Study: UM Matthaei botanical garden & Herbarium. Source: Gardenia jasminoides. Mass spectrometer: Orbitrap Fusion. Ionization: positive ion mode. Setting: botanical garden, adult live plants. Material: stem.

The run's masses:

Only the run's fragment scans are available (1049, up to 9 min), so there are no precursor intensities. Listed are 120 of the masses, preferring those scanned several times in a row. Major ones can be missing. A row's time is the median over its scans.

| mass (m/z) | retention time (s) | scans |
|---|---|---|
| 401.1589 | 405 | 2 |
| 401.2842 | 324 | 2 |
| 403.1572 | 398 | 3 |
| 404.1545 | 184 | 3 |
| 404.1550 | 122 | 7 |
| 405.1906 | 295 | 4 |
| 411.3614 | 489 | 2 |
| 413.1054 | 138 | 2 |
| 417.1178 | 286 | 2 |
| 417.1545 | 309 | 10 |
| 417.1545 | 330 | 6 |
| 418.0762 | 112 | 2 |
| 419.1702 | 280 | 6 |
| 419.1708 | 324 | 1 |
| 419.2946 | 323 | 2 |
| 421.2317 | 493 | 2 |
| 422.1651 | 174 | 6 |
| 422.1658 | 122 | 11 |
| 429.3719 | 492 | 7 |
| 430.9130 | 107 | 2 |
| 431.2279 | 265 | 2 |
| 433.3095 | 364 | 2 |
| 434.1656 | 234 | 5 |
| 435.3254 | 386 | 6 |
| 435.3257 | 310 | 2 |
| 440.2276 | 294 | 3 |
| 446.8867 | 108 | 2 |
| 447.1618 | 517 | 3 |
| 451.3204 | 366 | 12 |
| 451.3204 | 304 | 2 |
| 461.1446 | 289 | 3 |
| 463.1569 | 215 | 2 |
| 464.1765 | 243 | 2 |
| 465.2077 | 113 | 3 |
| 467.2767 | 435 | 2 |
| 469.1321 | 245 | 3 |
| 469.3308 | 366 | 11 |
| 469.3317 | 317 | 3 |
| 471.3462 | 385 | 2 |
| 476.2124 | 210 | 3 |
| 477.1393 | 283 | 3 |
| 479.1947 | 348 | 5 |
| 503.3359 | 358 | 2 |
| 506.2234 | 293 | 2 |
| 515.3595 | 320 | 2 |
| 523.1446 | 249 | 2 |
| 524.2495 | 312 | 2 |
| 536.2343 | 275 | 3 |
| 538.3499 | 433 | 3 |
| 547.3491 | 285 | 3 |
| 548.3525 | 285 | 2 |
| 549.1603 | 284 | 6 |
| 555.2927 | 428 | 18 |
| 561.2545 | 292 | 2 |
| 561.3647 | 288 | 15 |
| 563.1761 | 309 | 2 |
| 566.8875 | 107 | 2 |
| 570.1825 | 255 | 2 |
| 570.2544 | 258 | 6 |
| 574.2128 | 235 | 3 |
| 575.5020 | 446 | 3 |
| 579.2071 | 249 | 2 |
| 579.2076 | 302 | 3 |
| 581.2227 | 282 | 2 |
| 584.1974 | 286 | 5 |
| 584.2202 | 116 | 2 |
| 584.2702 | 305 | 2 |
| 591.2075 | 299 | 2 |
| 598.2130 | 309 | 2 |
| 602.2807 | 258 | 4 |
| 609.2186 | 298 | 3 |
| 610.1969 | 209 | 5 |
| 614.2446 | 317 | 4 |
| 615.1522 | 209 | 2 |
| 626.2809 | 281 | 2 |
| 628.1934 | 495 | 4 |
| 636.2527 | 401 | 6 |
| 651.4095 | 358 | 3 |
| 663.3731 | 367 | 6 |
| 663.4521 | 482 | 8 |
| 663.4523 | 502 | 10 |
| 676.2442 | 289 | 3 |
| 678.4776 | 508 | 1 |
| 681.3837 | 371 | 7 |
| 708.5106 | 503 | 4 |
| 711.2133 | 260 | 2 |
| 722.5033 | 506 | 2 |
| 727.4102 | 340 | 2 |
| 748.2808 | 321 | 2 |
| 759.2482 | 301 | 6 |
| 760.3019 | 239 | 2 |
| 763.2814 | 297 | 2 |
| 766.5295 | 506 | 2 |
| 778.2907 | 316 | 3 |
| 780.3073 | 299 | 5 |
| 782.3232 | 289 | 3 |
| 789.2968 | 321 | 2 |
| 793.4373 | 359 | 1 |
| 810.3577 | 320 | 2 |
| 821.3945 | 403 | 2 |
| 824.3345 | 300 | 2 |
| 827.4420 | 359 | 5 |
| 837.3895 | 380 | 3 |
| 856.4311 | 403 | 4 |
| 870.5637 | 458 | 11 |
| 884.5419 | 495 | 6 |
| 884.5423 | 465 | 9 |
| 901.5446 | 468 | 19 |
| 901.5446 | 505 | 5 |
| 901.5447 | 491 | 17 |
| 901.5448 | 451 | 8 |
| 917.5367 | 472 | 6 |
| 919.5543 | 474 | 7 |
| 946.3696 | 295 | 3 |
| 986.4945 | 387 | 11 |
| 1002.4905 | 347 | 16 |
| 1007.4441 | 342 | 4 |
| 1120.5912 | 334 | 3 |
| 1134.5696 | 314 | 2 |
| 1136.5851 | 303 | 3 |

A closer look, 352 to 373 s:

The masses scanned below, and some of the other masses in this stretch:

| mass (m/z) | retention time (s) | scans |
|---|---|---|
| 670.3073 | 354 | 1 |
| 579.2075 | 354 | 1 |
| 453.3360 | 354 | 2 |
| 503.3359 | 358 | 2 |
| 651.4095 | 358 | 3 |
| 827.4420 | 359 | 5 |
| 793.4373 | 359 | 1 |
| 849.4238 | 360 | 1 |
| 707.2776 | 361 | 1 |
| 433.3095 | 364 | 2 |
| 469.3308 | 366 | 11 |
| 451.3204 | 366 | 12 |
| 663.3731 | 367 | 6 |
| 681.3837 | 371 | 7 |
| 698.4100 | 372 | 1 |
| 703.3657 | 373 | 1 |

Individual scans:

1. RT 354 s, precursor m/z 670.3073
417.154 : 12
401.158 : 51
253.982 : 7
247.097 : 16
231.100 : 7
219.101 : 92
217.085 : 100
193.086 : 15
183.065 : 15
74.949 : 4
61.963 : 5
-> Ranked ion formulas (unconfirmed): C32H48NO14+, score 0.76. Top candidate: [M+NH4]+ of C32H44O14. Assuming C32H48NO14+: fragment formulas: 417.154 C22H25O8+, 401.158 C22H25O7+, 247.097 C14H15O4+, 231.100 C14H15O3+, 219.101 C13H15O3+, 217.085 C13H13O3+, 193.086 C11H13O3+, 183.065 C9H11O4+. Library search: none.

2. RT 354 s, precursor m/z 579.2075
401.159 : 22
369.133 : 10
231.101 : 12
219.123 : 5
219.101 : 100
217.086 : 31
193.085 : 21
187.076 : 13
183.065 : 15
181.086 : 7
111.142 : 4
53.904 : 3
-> Composition C28H35O13+; not identified further.
Peaks: 401.159 C22H25O7+ (loss of C6H10O6) | 369.133 C21H21O6+ | 231.101 C14H15O3+ | 219.123 C10H19O5+ | 219.101 C13H15O3+ | 217.086 C13H13O3+ | 193.085 C11H13O3+ | 187.076 C12H11O2+ | 183.065 C9H11O4+ | 181.086 C10H13O3+

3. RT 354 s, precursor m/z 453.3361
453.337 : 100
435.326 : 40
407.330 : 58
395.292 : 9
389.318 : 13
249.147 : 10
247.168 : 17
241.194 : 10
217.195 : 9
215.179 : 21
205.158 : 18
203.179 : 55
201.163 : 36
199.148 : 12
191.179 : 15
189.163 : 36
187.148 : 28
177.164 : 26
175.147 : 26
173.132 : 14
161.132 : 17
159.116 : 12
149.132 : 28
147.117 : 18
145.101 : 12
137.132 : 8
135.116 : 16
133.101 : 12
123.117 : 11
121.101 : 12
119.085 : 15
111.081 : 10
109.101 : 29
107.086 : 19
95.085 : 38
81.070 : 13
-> Composition C30H45O3+; not identified further. Likely class: Prenol lipids.
Peaks: 453.337 C30H45O3+ (precursor) | 435.326 C30H43O2+ (loss of H2O) | 407.330 C29H43O+ (loss of CH2O2) | 395.292 C27H39O2+ (loss of C3H6O) | 389.318 C29H41+ (loss of CH2O2 + H2O) | 247.168 C16H23O2+ | 241.194 C18H25+ | 217.195 C16H25+ | 215.179 C16H23+ | 205.158 C14H21O+ | 203.179 C15H23+ | 201.163 C15H21+ | 199.148 C15H19+ | 191.179 C14H23+ | 189.163 C14H21+ | 187.148 C14H19+ | 177.164 C13H21+ | 175.147 C13H19+ | 173.132 C13H17+ | 161.132 C12H17+ | 159.116 C12H15+ | 149.132 C11H17+ | 147.117 C11H15+ | 145.101 C11H13+ | 137.132 C10H17+ | 135.116 C10H15+ | 133.101 C10H13+ | 123.117 C9H15+ | 121.101 C9H13+ | 119.085 C9H11+ | 111.081 C7H11O+ | 109.101 C8H13+ | 107.086 C8H11+ | 95.085 C7H11+ | 81.070 C6H9+

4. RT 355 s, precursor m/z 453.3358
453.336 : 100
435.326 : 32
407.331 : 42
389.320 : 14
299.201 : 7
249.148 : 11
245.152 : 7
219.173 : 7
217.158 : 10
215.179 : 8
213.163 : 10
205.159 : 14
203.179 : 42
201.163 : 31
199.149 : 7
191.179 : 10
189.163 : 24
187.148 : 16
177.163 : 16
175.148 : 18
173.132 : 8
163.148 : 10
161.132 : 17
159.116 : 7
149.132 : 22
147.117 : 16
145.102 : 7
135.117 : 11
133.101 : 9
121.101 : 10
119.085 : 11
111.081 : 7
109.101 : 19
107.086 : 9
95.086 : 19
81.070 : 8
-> Composition C30H45O3+; not identified further. May be an in-source fragment.
Peaks: 453.336 C30H45O3+ (precursor) | 435.326 C30H43O2+ (loss of H2O) | 407.331 C29H43O+ (loss of CH2O2) | 389.320 C29H41+ (loss of CH2O2 + H2O) | 299.201 C20H27O2+ (loss of C10H18O) | 249.148 C15H21O3+ | 245.152 C16H21O2+ | 219.173 C15H23O+ | 217.158 C15H21O+ | 215.179 C16H23+ | 213.163 C16H21+ | 205.159 C14H21O+ | 203.179 C15H23+ | 201.163 C15H21+ | 199.149 C15H19+ | 191.179 C14H23+ | 189.163 C14H21+ | 187.148 C14H19+ | 177.163 C13H21+ | 175.148 C13H19+ | 173.132 C13H17+ | 163.148 C12H19+ | 161.132 C12H17+ | 159.116 C12H15+ | 149.132 C11H17+ | 147.117 C11H15+ | 145.102 C11H13+ | 135.117 C10H15+ | 133.101 C10H13+ | 121.101 C9H13+ | 119.085 C9H11+ | 111.081 C7H11O+ | 109.101 C8H13+ | 107.086 C8H11+ | 95.086 C7H11+ | 81.070 C6H9+

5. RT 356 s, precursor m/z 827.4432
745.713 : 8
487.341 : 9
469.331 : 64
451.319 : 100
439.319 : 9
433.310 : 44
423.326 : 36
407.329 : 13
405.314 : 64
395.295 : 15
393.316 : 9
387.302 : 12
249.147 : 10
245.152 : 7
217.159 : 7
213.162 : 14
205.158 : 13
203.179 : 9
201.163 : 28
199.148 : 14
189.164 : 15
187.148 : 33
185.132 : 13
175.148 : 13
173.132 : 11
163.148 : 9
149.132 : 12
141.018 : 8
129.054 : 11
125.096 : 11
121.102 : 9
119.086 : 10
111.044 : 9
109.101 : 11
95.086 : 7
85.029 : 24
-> Likely formula C42H66O16 ([M+H]+, ion C42H67O16+).
Peaks: 487.341 C30H47O5+ | 469.331 C30H45O4+ | 451.319 C30H43O3+ | 439.319 C29H43O3+ | 433.310 C30H41O2+ | 423.326 C29H43O2+ | 407.329 C29H43O+ | 405.314 C29H41O+ | 395.295 C27H39O2+ | 393.316 C28H41O+ | 387.302 C29H39+ | 249.147 C15H21O3+ | 245.152 C16H21O2+ | 217.159 C15H21O+ | 213.162 C16H21+ | 205.158 C14H21O+ | 203.179 C15H23+ | 201.163 C15H21+ | 199.148 C15H19+ | 189.164 C14H21+ | 187.148 C14H19+ | 185.132 C14H17+ | 175.148 C13H19+ | 173.132 C13H17+ | 163.148 C12H19+ | 149.132 C11H17+ | 141.018 C6H5O4+ | 129.054 C6H9O3+ | 125.096 C8H13O+ | 121.102 C9H13+ | 119.086 C9H11+ | 111.044 C6H7O2+ | 109.101 C8H13+ | 95.086 C7H11+ | 85.029 C4H5O2+

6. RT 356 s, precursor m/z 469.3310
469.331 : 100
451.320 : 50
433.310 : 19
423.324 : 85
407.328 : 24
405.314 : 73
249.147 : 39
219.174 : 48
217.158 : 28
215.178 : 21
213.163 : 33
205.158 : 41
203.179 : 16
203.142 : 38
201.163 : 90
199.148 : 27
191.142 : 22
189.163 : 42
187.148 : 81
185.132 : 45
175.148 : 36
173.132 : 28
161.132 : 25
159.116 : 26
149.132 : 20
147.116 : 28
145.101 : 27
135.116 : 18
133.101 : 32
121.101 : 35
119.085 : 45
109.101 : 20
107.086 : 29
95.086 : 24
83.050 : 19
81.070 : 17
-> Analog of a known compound (C=C(C)C1CCC2(C(=O)O)CCC3(C)C(CCC4C5(C)CCC(=O)C(C)(C)C5C(O)CC43C)C12); mass difference -2.0157, -H2. That gives C30H44O4 ([M+H]+). Probably two fewer hydrogens (one more ring or double bond); the site is not known. The scaffold is a hypothesis.
Peaks: 469.331 C30H45O4+ (precursor) | 451.320 C30H43O3+ (loss of H2O) | 433.310 C30H41O2+ (loss of 2 H2O) | 407.328 C29H43O+ (loss of CH2O3) | 405.314 C29H41O+ (loss of CH2O2 + H2O) | 219.174 C15H23O+ | 217.158 C15H21O+ | 215.178 C16H23+ | 213.163 C16H21+ | 205.158 C14H21O+ | 203.179 C15H23+ | 203.142 C14H19O+ | 201.163 C15H21+ | 199.148 C15H19+ | 191.142 C13H19O+ | 189.163 C14H21+ | 187.148 C14H19+ | 185.132 C14H17+ | 175.148 C13H19+ | 173.132 C13H17+ | 161.132 C12H17+ | 159.116 C12H15+ | 149.132 C11H17+ | 147.116 C11H15+ | 145.101 C11H13+ | 135.116 C10H15+ | 133.101 C10H13+ | 121.101 C9H13+ | 119.085 C9H11+ | 109.101 C8H13+ | 107.086 C8H11+ | 95.086 C7H11+ | 81.070 C6H9+

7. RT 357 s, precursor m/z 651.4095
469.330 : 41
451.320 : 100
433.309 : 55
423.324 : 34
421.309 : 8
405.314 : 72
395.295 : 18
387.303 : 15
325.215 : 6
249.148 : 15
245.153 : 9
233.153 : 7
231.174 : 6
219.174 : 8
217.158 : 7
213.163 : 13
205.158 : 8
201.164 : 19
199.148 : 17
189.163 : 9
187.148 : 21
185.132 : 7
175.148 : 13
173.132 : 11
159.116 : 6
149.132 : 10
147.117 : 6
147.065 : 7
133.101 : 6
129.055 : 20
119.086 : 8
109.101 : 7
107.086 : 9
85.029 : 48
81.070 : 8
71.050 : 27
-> Likely formula C36H58O10 ([M+H]+, ion C36H59O10+).
Structure candidates for C36H58O10 [M+H]+, most likely first: CC1OC(OC(=O)C23CCC(C)(C)C(O)C2C2=CCC4C5(C)CC(O)C(O)C(C)(CO)C5CCC4(C)C2(C)CC3)C(O)C(O)C1O (in silico) (9%) | CC1OC(OC2C(O)CC3(C)C(CCC4(C)C3CC=C3C5CC(C)(C)CCC5(C(=O)O)C(O)CC34C)C2(C)CO)C(O)C(O)C1O (4%) | something else (87%)
Peaks: 469.330 C30H45O4+ (loss of C6H14O6) | 423.324 C29H43O2+ | 395.295 C27H39O2+ | 325.215 C22H29O2+ | 249.148 C15H21O3+ | 245.153 C16H21O2+ | 233.153 C15H21O2+ | 231.174 C16H23O+ | 219.174 C15H23O+ | 217.158 C15H21O+ | 213.163 C16H21+ | 205.158 C14H21O+ | 201.164 C15H21+ | 199.148 C15H19+ | 189.163 C14H21+ | 187.148 C14H19+ | 185.132 C14H17+ | 175.148 C13H19+ | 173.132 C13H17+ | 159.116 C12H15+ | 149.132 C11H17+ | 147.117 C11H15+ | 147.065 C6H11O4+ | 133.101 C10H13+ | 129.055 C6H9O3+ | 119.086 C9H11+ | 109.101 C8H13+ | 107.086 C8H11+ | 85.029 C4H5O2+ | 81.070 C6H9+ | 71.050 C4H7O+

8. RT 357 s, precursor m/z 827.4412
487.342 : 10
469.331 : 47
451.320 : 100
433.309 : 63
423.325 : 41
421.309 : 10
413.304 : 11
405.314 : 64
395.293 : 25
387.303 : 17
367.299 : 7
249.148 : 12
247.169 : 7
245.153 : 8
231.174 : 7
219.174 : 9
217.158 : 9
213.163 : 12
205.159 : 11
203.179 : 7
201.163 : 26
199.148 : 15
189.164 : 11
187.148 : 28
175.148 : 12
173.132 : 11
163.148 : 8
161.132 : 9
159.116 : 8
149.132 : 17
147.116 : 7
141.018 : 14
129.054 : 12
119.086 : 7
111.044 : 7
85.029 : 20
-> Likely formula C42H66O16 ([M+H]+, ion C42H67O16+).
Peaks: 487.342 C30H47O5+ | 469.331 C30H45O4+ | 451.320 C30H43O3+ | 433.309 C30H41O2+ | 423.325 C29H43O2+ | 421.309 C29H41O2+ | 413.304 C27H41O3+ | 405.314 C29H41O+ | 395.293 C27H39O2+ | 387.303 C29H39+ | 367.299 C26H39O+ | 249.148 C15H21O3+ | 247.169 C16H23O2+ | 245.153 C16H21O2+ | 231.174 C16H23O+ | 219.174 C15H23O+ | 217.158 C15H21O+ | 213.163 C16H21+ | 205.159 C14H21O+ | 203.179 C15H23+ | 201.163 C15H21+ | 199.148 C15H19+ | 189.164 C14H21+ | 187.148 C14H19+ | 175.148 C13H19+ | 173.132 C13H17+ | 163.148 C12H19+ | 161.132 C12H17+ | 159.116 C12H15+ | 149.132 C11H17+ | 147.116 C11H15+ | 141.018 C6H5O4+ | 129.054 C6H9O3+ | 119.086 C9H11+ | 111.044 C6H7O2+ | 85.029 C4H5O2+

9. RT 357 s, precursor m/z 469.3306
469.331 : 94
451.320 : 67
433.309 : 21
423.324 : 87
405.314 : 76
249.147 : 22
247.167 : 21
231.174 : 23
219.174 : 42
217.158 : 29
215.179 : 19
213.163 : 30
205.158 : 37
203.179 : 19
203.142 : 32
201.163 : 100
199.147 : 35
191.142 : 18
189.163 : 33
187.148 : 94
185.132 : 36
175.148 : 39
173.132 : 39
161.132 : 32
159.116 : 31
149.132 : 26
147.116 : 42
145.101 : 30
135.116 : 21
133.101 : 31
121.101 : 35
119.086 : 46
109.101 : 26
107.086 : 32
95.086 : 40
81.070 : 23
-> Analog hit: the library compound | C=C(C)C1CCC2(C(=O)O)CCC3(C)C(CCC4C5(C)CCC(=O)C(C)(C)C5C(O)CC43C)C12 | [M+H]+ | delta -2.0157 | -H2. That gives C30H44O4 ([M+H]+). Suggests two fewer hydrogens (one more ring or double bond). The link is tentative.
Peaks: 469.331 C30H45O4+ (precursor) | 451.320 C30H43O3+ (loss of H2O) | 433.309 C30H41O2+ (loss of 2 H2O) | 405.314 C29H41O+ (loss of CH2O2 + H2O) | 231.174 C16H23O+ | 219.174 C15H23O+ | 217.158 C15H21O+ | 215.179 C16H23+ | 213.163 C16H21+ | 205.158 C14H21O+ | 203.179 C15H23+ | 203.142 C14H19O+ | 201.163 C15H21+ | 199.147 C15H19+ | 191.142 C13H19O+ | 189.163 C14H21+ | 187.148 C14H19+ | 185.132 C14H17+ | 175.148 C13H19+ | 173.132 C13H17+ | 161.132 C12H17+ | 159.116 C12H15+ | 149.132 C11H17+ | 147.116 C11H15+ | 145.101 C11H13+ | 135.116 C10H15+ | 133.101 C10H13+ | 121.101 C9H13+ | 119.086 C9H11+ | 109.101 C8H13+ | 107.086 C8H11+ | 95.086 C7H11+ | 81.070 C6H9+

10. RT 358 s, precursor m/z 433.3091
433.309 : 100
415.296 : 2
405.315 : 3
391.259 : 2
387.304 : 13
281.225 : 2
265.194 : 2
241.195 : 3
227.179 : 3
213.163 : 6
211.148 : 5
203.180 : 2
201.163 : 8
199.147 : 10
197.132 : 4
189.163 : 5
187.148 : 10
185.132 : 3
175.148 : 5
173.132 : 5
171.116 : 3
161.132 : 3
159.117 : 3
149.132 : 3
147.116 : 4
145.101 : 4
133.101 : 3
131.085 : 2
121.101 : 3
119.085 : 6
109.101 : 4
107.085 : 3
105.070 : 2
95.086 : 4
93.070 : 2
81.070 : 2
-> Elutes with scan 6, and the two masses fit one molecule, C30H44O4, as [M+H]+ there and [M+H-2H2O]+ here. The ion is then C30H41O2+.
Peaks: 433.309 C30H41O2+ (precursor) | 405.315 C29H41O+ (loss of CO) | 387.304 C29H39+ (loss of CH2O2) | 281.225 C21H29+ (loss of C9H12O2) | 265.194 C20H25+ (loss of C10H16O2) | 241.195 C18H25+ (loss of C12H16O2) | 227.179 C17H23+ | 213.163 C16H21+ | 211.148 C16H19+ | 203.180 C15H23+ | 201.163 C15H21+ | 199.147 C15H19+ | 197.132 C15H17+ | 189.163 C14H21+ | 187.148 C14H19+ | 185.132 C14H17+ | 175.148 C13H19+ | 173.132 C13H17+ | 171.116 C13H15+ | 161.132 C12H17+ | 159.117 C12H15+ | 149.132 C11H17+ | 147.116 C11H15+ | 145.101 C11H13+ | 133.101 C10H13+ | 131.085 C10H11+ | 121.101 C9H13+ | 119.085 C9H11+ | 109.101 C8H13+ | 107.085 C8H11+ | 105.070 C8H9+ | 95.086 C7H11+ | 93.070 C7H9+ | 81.070 C6H9+

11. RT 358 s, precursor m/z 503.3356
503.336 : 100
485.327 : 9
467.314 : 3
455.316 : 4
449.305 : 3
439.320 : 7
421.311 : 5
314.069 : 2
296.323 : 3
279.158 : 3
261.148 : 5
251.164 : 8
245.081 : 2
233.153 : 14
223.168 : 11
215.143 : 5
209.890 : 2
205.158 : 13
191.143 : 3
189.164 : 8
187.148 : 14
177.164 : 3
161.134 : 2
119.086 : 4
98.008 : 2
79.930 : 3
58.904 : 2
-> Composition C30H47O6+; not identified further.
Peaks: 503.336 C30H47O6+ (precursor) | 485.327 C30H45O5+ (loss of H2O) | 467.314 C30H43O4+ (loss of 2 H2O) | 455.316 C29H43O4+ (loss of CH4O2) | 449.305 C30H41O3+ (loss of 3 H2O) | 439.320 C29H43O3+ (loss of CH2O2 + H2O) | 421.311 C29H41O2+ | 279.158 C16H23O4+ | 261.148 C16H21O3+ | 251.164 C15H23O3+ | 245.081 C14H13O4+ | 233.153 C15H21O2+ | 223.168 C14H23O2+ | 215.143 C15H19O+ | 205.158 C14H21O+ | 191.143 C13H19O+ | 189.164 C14H21+ | 187.148 C14H19+ | 177.164 C13H21+ | 119.086 C9H11+

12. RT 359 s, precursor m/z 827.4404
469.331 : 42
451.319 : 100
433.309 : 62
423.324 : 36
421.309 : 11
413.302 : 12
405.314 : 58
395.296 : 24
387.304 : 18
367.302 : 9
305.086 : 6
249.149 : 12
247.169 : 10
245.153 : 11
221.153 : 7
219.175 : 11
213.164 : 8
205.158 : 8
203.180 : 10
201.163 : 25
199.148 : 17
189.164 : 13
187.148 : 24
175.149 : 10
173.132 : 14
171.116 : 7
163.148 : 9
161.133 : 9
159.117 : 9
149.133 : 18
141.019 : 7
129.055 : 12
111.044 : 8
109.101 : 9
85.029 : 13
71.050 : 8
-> Likely formula C42H66O16 ([M+H]+, ion C42H67O16+).
Peaks: 469.331 C30H45O4+ | 451.319 C30H43O3+ | 433.309 C30H41O2+ | 423.324 C29H43O2+ | 421.309 C29H41O2+ | 405.314 C29H41O+ | 395.296 C27H39O2+ | 387.304 C29H39+ | 305.086 C12H17O9+ | 249.149 C15H21O3+ | 247.169 C16H23O2+ | 245.153 C16H21O2+ | 221.153 C14H21O2+ | 213.164 C16H21+ | 205.158 C14H21O+ | 201.163 C15H21+ | 199.148 C15H19+ | 189.164 C14H21+ | 187.148 C14H19+ | 175.149 C13H19+ | 173.132 C13H17+ | 171.116 C13H15+ | 163.148 C12H19+ | 161.133 C12H17+ | 159.117 C12H15+ | 149.133 C11H17+ | 141.019 C6H5O4+ | 129.055 C6H9O3+ | 111.044 C6H7O2+ | 109.101 C8H13+ | 85.029 C4H5O2+ | 71.050 C4H7O+

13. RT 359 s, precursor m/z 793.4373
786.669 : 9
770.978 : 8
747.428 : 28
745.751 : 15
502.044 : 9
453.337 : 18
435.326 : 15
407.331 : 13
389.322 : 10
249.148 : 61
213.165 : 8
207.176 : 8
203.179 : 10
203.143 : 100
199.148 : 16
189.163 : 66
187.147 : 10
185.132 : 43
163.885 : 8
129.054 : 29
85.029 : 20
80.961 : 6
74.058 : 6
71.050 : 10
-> Best ion formula, uncertain: C42H65O14+.
Peaks: 747.428 C41H63O12+ (loss of CH2O2) | 453.337 C30H45O3+ | 435.326 C30H43O2+ | 407.331 C29H43O+ | 389.322 C29H41+ | 249.148 C15H21O3+ | 203.179 C15H23+ | 203.143 C14H19O+ | 199.148 C15H19+ | 189.163 C14H21+ | 185.132 C14H17+ | 129.054 C6H9O3+ | 85.029 C4H5O2+ | 71.050 C4H7O+

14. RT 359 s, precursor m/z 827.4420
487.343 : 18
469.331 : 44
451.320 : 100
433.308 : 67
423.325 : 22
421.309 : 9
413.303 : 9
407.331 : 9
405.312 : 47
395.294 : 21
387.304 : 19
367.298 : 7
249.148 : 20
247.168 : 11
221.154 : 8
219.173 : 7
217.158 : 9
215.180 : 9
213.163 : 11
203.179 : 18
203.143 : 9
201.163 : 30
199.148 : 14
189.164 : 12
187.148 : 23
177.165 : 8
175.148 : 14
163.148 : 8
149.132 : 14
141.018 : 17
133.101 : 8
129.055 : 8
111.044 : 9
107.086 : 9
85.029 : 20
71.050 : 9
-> Likely formula C42H66O16 ([M+H]+, ion C42H67O16+).
Peaks: 487.343 C30H47O5+ | 469.331 C30H45O4+ | 451.320 C30H43O3+ | 433.308 C30H41O2+ | 423.325 C29H43O2+ | 421.309 C29H41O2+ | 413.303 C27H41O3+ | 407.331 C29H43O+ | 395.294 C27H39O2+ | 387.304 C29H39+ | 367.298 C26H39O+ | 249.148 C15H21O3+ | 247.168 C16H23O2+ | 221.154 C14H21O2+ | 219.173 C15H23O+ | 217.158 C15H21O+ | 215.180 C16H23+ | 213.163 C16H21+ | 203.179 C15H23+ | 203.143 C14H19O+ | 201.163 C15H21+ | 199.148 C15H19+ | 189.164 C14H21+ | 187.148 C14H19+ | 175.148 C13H19+ | 163.148 C12H19+ | 149.132 C11H17+ | 141.018 C6H5O4+ | 133.101 C10H13+ | 129.055 C6H9O3+ | 111.044 C6H7O2+ | 107.086 C8H11+ | 85.029 C4H5O2+ | 71.050 C4H7O+

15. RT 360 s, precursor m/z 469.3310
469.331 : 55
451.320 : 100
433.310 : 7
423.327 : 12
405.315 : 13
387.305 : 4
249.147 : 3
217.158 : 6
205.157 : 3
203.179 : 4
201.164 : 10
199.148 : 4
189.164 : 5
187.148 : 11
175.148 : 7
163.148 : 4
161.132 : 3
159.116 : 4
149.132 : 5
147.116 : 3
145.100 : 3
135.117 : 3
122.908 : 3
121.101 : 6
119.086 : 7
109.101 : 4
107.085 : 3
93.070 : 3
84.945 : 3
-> Composition C30H45O4+; not identified further.
Peaks: 469.331 C30H45O4+ (precursor) | 451.320 C30H43O3+ (loss of H2O) | 433.310 C30H41O2+ (loss of 2 H2O) | 423.327 C29H43O2+ (loss of CH2O2) | 405.315 C29H41O+ (loss of CH2O2 + H2O) | 387.305 C29H39+ | 217.158 C15H21O+ | 201.164 C15H21+ | 199.148 C15H19+ | 189.164 C14H21+ | 187.148 C14H19+ | 175.148 C13H19+ | 163.148 C12H19+ | 149.132 C11H17+ | 121.101 C9H13+ | 119.086 C9H11+ | 109.101 C8H13+

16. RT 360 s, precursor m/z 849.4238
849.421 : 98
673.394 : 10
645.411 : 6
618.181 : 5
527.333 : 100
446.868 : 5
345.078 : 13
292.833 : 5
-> Appears at about the same time as scan 5, and the two masses fit one molecule, C42H66O16, as [M+H]+ there and [M+Na]+ here. So this ion is probably C42H66NaO16+.
Peaks: 849.421 C42H66NaO16+ (precursor) | 527.333 C30H48NaO6+ | 345.078 C12H18NaO10+

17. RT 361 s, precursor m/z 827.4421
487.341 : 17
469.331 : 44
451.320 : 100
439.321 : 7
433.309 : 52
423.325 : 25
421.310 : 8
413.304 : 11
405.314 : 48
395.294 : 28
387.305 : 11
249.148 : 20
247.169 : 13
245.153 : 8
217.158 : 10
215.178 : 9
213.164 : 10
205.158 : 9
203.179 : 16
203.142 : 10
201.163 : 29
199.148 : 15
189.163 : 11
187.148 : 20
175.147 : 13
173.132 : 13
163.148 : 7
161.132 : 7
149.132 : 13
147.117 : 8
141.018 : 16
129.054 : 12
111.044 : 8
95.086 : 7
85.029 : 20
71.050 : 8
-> Likely formula C42H66O16 ([M+H]+, ion C42H67O16+).
Peaks: 487.341 C30H47O5+ | 469.331 C30H45O4+ | 451.320 C30H43O3+ | 439.321 C29H43O3+ | 433.309 C30H41O2+ | 423.325 C29H43O2+ | 421.310 C29H41O2+ | 413.304 C27H41O3+ | 405.314 C29H41O+ | 395.294 C27H39O2+ | 387.305 C29H39+ | 249.148 C15H21O3+ | 247.169 C16H23O2+ | 245.153 C16H21O2+ | 217.158 C15H21O+ | 215.178 C16H23+ | 213.164 C16H21+ | 205.158 C14H21O+ | 203.179 C15H23+ | 203.142 C14H19O+ | 201.163 C15H21+ | 199.148 C15H19+ | 189.163 C14H21+ | 187.148 C14H19+ | 175.147 C13H19+ | 173.132 C13H17+ | 163.148 C12H19+ | 161.132 C12H17+ | 149.132 C11H17+ | 147.117 C11H15+ | 141.018 C6H5O4+ | 129.054 C6H9O3+ | 111.044 C6H7O2+ | 95.086 C7H11+ | 85.029 C4H5O2+ | 71.050 C4H7O+

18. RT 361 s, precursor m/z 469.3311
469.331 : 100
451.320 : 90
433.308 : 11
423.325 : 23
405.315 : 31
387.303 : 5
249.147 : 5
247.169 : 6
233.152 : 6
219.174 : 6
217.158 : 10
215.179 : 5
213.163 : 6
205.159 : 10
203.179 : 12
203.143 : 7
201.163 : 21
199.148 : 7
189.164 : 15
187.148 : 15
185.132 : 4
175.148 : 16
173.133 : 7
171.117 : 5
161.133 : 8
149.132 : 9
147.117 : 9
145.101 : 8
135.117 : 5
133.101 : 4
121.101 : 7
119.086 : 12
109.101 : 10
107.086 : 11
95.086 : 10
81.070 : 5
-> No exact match. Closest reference: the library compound, C=C(C)C1CCC2(C(=O)O)CCC3(C)C(CCC4C5(C)CCC(=O)C(C)(C)C5C(O)CC43C)C12 ([M+H]+ 471.3469), shifted by -2.0157 (-H2). That gives C30H44O4 ([M+H]+). The link is tentative.
Peaks: 469.331 C30H45O4+ (precursor) | 451.320 C30H43O3+ (loss of H2O) | 433.308 C30H41O2+ (loss of 2 H2O) | 405.315 C29H41O+ (loss of CH2O2 + H2O) | 387.303 C29H39+ | 219.174 C15H23O+ | 217.158 C15H21O+ | 215.179 C16H23+ | 213.163 C16H21+ | 205.159 C14H21O+ | 203.179 C15H23+ | 203.143 C14H19O+ | 201.163 C15H21+ | 199.148 C15H19+ | 189.164 C14H21+ | 187.148 C14H19+ | 185.132 C14H17+ | 175.148 C13H19+ | 173.133 C13H17+ | 171.117 C13H15+ | 161.133 C12H17+ | 149.132 C11H17+ | 147.117 C11H15+ | 145.101 C11H13+ | 135.117 C10H15+ | 133.101 C10H13+ | 121.101 C9H13+ | 119.086 C9H11+ | 109.101 C8H13+ | 107.086 C8H11+ | 95.086 C7H11+ | 81.070 C6H9+

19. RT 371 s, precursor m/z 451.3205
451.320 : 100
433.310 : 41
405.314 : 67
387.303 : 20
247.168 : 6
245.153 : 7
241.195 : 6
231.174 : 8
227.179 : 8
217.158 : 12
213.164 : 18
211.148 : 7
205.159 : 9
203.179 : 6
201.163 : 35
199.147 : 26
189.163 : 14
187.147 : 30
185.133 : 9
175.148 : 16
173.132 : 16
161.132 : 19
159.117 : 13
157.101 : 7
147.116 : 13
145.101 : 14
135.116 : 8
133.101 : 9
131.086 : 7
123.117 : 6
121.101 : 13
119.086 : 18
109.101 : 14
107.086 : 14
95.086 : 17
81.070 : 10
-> This mass peaks at the same time as that of scan 6, and together they fit one molecule, C30H44O4, as [M+H]+ there and [M+H-H2O]+ here. From this scan alone: Formula C30H42O3, ion [M+H]+. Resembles Dysolenticin B (CC(C)=CC1C=C(C2CCC3(C)C4=CCC5C(C)(C)C(=O)CCC5(C)C4CCC23C)C(=O)O1) but not peak for peak; possibly an isomer.
Peaks: 451.320 C30H43O3+ (precursor) | 433.310 C30H41O2+ (loss of H2O) | 405.314 C29H41O+ (loss of CH2O2) | 387.303 C29H39+ (loss of CH2O2 + H2O) | 241.195 C18H25+ | 231.174 C16H23O+ | 227.179 C17H23+ | 217.158 C15H21O+ | 213.164 C16H21+ | 211.148 C16H19+ | 203.179 C15H23+ | 201.163 C15H21+ | 199.147 C15H19+ | 189.163 C14H21+ | 187.147 C14H19+ | 185.133 C14H17+ | 175.148 C13H19+ | 173.132 C13H17+ | 161.132 C12H17+ | 159.117 C12H15+ | 157.101 C12H13+ | 147.116 C11H15+ | 145.101 C11H13+ | 135.116 C10H15+ | 133.101 C10H13+ | 131.086 C10H11+ | 121.101 C9H13+ | 119.086 C9H11+ | 107.086 C8H11+

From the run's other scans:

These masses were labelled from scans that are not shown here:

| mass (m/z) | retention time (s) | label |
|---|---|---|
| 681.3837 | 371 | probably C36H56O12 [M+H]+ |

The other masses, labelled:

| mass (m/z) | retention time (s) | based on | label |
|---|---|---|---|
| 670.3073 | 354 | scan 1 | unlabelled |
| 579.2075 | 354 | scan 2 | C28H35O13+ |
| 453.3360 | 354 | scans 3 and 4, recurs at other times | C30H45O3+ (perhaps background, or a peak's tail) |
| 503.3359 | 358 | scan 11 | C30H47O6+ |
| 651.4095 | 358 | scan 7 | probably C36H58O10 [M+H]+ |
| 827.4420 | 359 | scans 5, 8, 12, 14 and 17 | probably C42H66O16 [M+H]+ |
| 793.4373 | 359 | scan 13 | tentatively C42H65O14+ |
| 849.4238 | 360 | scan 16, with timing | probably [M+Na]+ of the molecule that gives 827.4420 (C42H66O16) |
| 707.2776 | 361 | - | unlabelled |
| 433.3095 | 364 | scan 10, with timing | probably [M+H-H2O]+ of the molecule that gives 451.3204 (tentatively Dysolenticin B or an isomer) |
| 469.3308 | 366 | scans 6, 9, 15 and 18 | probably C30H44O4 [M+H]+ |
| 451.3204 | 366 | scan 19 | tentatively Dysolenticin B or an isomer, C30H42O3 [M+H]+ |
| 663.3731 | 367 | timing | probably [M+H-H2O]+ of the molecule that gives 681.3837 (C36H56O12) |
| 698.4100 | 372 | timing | probably [M+NH4]+ of the molecule that gives 681.3837 (C36H56O12) |
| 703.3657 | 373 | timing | probably [M+Na]+ of the molecule that gives 681.3837 (C36H56O12) |

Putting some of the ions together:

- At 359 s, 2 masses probably come from one molecule, C42H66O16: 827.4420 [M+H]+ and 849.4238 [M+Na]+.
- At 366 s, 2 masses probably come from one molecule, tentatively Dysolenticin B or an isomer (C30H42O3): 451.3204 [M+H]+ and 433.3095 [M+H-H2O]+.
- At 371 s, 4 masses probably come from one molecule, C36H56O12: 681.3837 [M+H]+, 703.3657 [M+Na]+, 698.4100 [M+NH4]+ and 663.3731 [M+H-H2O]+.